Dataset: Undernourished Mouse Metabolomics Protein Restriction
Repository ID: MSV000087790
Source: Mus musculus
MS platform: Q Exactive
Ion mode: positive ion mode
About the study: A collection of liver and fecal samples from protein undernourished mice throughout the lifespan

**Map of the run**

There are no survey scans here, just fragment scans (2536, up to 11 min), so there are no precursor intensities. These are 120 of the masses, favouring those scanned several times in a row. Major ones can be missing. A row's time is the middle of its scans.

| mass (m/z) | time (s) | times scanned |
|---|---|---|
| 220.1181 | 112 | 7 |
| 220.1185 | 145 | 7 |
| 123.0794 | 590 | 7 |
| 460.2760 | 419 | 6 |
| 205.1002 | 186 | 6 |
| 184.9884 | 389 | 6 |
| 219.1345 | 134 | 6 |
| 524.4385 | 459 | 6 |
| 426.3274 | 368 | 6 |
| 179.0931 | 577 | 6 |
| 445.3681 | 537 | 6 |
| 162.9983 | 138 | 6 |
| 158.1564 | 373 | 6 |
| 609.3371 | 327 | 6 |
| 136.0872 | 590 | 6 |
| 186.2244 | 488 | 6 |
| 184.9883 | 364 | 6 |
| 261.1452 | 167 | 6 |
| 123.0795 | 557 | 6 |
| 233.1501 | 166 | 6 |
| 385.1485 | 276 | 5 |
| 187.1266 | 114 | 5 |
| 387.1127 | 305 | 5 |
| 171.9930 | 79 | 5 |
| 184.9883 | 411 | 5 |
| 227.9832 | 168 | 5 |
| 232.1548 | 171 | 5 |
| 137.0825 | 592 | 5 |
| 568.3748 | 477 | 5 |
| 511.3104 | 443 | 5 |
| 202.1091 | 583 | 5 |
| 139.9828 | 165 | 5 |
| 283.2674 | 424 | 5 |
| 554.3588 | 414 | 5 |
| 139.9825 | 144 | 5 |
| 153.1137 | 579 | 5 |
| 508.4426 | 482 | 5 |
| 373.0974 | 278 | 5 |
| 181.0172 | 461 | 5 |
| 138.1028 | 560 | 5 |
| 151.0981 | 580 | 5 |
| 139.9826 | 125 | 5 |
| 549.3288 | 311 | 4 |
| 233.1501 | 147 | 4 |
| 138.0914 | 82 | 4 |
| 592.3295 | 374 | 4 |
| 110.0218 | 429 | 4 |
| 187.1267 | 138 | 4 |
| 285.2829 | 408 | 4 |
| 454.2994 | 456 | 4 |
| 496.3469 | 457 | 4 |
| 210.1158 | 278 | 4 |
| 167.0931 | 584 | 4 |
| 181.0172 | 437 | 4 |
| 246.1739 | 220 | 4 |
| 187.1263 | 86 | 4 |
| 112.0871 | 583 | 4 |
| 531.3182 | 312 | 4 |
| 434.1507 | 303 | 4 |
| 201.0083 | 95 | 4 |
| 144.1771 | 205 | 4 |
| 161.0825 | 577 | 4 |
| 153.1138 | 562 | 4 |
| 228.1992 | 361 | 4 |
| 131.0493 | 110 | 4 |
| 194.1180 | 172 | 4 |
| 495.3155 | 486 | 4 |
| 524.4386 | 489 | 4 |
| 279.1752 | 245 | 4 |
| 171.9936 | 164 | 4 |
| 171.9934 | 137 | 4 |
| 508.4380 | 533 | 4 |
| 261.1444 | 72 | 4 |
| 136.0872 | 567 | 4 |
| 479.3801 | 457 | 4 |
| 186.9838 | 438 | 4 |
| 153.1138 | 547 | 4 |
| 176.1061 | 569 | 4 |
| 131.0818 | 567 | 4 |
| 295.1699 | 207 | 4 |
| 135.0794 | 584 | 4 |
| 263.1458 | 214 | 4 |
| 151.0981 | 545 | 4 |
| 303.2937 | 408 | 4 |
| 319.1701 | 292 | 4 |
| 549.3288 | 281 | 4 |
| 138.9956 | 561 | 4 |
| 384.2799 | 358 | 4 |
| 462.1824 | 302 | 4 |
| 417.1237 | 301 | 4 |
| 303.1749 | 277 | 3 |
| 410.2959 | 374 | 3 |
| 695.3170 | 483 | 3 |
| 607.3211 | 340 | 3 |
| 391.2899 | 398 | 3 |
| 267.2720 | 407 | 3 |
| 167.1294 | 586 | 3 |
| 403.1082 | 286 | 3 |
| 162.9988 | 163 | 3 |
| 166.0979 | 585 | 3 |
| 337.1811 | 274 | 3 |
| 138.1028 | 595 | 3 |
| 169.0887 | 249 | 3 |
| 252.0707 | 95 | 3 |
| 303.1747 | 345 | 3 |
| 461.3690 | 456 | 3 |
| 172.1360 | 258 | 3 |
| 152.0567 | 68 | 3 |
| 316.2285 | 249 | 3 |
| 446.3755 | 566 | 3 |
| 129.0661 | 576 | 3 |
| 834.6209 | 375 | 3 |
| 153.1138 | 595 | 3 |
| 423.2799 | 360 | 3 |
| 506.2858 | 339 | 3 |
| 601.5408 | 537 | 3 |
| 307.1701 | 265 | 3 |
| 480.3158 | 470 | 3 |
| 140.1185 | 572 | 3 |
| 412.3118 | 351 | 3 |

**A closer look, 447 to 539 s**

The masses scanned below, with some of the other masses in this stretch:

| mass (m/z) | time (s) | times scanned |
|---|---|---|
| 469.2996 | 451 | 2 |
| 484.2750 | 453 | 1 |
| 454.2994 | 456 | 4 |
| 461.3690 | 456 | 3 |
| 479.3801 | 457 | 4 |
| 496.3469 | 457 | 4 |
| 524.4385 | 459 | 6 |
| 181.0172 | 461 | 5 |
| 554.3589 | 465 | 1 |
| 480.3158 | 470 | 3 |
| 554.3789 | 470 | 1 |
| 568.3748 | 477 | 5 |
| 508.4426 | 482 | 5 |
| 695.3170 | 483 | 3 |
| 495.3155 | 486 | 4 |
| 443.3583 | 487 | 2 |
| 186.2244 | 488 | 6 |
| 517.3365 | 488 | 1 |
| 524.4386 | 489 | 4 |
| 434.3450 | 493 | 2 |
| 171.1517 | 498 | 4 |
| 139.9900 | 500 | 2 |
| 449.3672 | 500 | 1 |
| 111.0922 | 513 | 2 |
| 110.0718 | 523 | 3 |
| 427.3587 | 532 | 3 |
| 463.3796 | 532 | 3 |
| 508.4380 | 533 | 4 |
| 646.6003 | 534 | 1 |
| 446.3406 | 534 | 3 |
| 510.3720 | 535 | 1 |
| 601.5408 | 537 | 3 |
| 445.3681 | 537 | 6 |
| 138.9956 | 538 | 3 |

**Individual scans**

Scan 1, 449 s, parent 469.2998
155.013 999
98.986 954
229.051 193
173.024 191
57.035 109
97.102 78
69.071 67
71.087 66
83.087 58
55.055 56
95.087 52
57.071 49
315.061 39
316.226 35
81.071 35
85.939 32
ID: By mass alone: 97.102 C7H13+, 95.087 C7H11+, 83.087 C6H11+, 71.087 C5H11+, 69.071 C5H9+, 57.035 C3H5O+, 55.055 C4H7+.

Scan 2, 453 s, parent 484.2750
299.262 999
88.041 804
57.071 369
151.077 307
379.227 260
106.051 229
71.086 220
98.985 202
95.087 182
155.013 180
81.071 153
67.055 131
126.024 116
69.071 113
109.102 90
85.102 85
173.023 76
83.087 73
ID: Ion C25H42NO6S+, likely [M+H]+ of C25H41NO6S; structure open. A better scan would help confirm this. Estimated probability 0.76.
Fragment ions: m/z 57.071 C4H9+; m/z 67.055 C5H7+; m/z 69.071 C5H9+; m/z 71.086 C5H11+; m/z 81.071 C6H9+; m/z 85.102 C6H13+; m/z 88.041 C3H6NO2+; m/z 95.087 C7H11+; m/z 109.102 C8H13+; m/z 151.077 C6H15O2S+; m/z 379.227 C25H31O3+
Possible structures for C25H41NO6S [M+H]+ (probability): Cc1c(O)cc2c(c1C)OC(C)(CCCC(C)CCCC(C)C(=O)NCCS(=O)(=O)O)CC2 (in silico) (0.14); not listed (0.86)

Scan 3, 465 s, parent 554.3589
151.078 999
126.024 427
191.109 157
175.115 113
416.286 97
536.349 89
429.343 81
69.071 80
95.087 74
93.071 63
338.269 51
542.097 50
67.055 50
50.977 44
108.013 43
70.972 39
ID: By mass alone: 95.087 C7H11+, 93.071 C7H9+, 69.071 C5H9+, 67.055 C5H7+.

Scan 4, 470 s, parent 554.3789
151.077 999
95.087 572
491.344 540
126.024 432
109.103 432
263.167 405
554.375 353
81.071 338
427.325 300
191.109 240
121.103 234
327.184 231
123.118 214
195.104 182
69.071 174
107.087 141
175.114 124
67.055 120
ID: By mass alone: 107.087 C8H11+, 95.087 C7H11+, 81.071 C6H9+, 69.071 C5H9+, 67.055 C5H7+.

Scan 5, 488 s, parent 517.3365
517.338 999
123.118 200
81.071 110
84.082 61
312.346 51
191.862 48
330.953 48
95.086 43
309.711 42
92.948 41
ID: By mass alone: 95.086 C7H11+, 84.082 C5H10N+, 81.071 C6H9+. Commonly read as 84.082 (lysine or pipecolate immonium), though other structures fit.

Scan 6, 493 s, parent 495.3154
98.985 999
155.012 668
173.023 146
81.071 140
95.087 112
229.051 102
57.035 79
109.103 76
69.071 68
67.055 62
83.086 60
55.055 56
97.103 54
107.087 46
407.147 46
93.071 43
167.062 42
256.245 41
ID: By mass alone: 97.103 C7H13+, 95.087 C7H11+, 83.086 C6H11+, 81.071 C6H9+, 69.071 C5H9+, 67.055 C5H7+, 57.035 C3H5O+, 55.055 C4H7+.

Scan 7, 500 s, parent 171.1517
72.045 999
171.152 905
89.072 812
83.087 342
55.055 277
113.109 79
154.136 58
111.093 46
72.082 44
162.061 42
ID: By mass alone: 89.072 C3H9N2O+, 83.087 C6H11+, 72.045 C3H6NO+, 55.055 C4H7+.

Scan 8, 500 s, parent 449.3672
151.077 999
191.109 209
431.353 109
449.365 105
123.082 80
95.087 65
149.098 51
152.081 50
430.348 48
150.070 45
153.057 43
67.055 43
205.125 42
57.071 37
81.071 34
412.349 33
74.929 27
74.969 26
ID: Ion formula probably C28H49O4+. A better scan would help confirm this. Some main peaks are unassigned, so the spectrum may be mixed.

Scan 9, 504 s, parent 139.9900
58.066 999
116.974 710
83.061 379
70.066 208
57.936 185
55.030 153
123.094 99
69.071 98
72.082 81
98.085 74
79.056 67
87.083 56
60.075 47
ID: Not annotated.

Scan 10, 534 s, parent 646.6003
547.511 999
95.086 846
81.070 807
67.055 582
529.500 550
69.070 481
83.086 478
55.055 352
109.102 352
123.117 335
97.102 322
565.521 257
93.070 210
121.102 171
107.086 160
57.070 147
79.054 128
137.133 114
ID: By mass alone: 137.133 C10H17+, 123.117 C9H15+, 121.102 C9H13+, 109.102 C8H13+, 107.086 C8H11+, 97.102 C7H13+, 95.086 C7H11+, 93.070 C7H9+, 83.086 C6H11+, 81.070 C6H9+, 79.054 C6H7+, 69.070 C5H9+, 67.055 C5H7+, 57.070 C4H9+, 55.055 C4H7+. Ranked ion formulas (unconfirmed): C38H80NO6+, score 0.44.

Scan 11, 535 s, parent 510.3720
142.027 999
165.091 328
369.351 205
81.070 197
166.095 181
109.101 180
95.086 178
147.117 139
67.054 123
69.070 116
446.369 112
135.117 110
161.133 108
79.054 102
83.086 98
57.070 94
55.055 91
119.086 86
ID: [M+H]+ of C29H52NO4P; a weak lead is CC(C)CCCC(C)C1CCC2C3CC=C4CC(OP(=O)(O)OCCN)CCC4(C)C3CCC12C or something close to it. Estimated probability 0.57.
Fragment ions: m/z 55.055 C4H7+; m/z 57.070 C4H9+; m/z 67.054 C5H7+; m/z 69.070 C5H9+; m/z 79.054 C6H7+; m/z 81.070 C6H9+; m/z 83.086 C6H11+; m/z 95.086 C7H11+; m/z 109.101 C8H13+; m/z 119.086 C9H11+; m/z 135.117 C10H15+; m/z 142.027 C2H9NO4P+; m/z 147.117 C11H15+; m/z 161.133 C12H17+; m/z 369.351 C27H45+
Possible structures for C29H52NO4P [M+H]+ (probability): CC(C)CCCC(C)C1CCC2C3CC=C4CC(OP(=O)(O)OCCN)CCC4(C)C3CCC12C (0.11); not listed (0.89)

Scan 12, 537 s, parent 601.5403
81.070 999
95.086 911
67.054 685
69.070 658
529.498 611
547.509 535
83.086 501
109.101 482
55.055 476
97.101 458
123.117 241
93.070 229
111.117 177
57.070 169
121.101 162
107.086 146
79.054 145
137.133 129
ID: Ion C36H73O6+, likely [M+H]+ of C36H72O6; structure open. Estimated probability 0.74.
Fragment ions: m/z 55.055 C4H7+; m/z 57.070 C4H9+; m/z 67.054 C5H7+; m/z 69.070 C5H9+; m/z 79.054 C6H7+; m/z 81.070 C6H9+; m/z 83.086 C6H11+; m/z 93.070 C7H9+; m/z 95.086 C7H11+; m/z 97.101 C7H13+; m/z 107.086 C8H11+; m/z 109.101 C8H13+; m/z 111.117 C8H15+; m/z 121.101 C9H13+; m/z 123.117 C9H15+; m/z 137.133 C10H17+; m/z 529.498 C36H65O2+; m/z 547.509 C36H67O3+

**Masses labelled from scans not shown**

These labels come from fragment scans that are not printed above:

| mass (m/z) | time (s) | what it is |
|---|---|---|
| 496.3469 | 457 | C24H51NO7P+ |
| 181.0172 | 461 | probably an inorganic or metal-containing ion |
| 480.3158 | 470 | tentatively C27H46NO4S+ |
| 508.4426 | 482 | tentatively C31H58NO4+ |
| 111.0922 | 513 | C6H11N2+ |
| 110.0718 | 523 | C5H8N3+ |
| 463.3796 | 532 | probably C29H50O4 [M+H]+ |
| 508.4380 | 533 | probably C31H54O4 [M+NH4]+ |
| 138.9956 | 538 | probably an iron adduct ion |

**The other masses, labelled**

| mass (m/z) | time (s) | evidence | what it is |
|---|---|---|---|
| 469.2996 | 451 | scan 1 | unknown |
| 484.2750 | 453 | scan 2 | probably C25H41NO6S [M+H]+ |
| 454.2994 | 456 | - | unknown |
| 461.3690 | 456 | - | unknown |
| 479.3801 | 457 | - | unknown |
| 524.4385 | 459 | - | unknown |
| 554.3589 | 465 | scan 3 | unknown |
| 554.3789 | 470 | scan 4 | unknown |
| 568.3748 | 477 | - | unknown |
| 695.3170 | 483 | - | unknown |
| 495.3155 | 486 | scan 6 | unknown |
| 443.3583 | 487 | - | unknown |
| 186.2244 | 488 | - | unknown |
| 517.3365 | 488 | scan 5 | unknown |
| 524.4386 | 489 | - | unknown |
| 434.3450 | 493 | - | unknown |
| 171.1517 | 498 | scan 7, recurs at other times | unknown (perhaps background, or a peak's tail) |
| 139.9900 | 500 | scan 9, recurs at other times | unknown (perhaps background, or a peak's tail) |
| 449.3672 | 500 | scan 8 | tentatively C28H49O4+ (the spectrum may be mixed) |
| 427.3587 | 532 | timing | probably [M+H-2H2O]+ of the molecule that gives 463.3796 (C29H50O4) |
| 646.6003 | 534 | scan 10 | unknown |
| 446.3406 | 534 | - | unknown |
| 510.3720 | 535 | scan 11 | tentatively CC(C)CCCC(C)C1CCC2C3CC=C4CC(OP(=O)(O)OCCN)CCC4(C)C3CCC12C or an isomer, C29H52NO4P [M+H]+ |
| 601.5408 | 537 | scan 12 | probably C36H72O6 [M+H]+ |
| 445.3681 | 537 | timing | probably [M+H-H2O]+ of the molecule that gives 463.3796 (C29H50O4) |

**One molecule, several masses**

- At 532 s, 3 masses probably come from one molecule, C29H50O4: 463.3796 [M+H]+, 445.3681 [M+H-H2O]+ and 427.3587 [M+H-2H2O]+.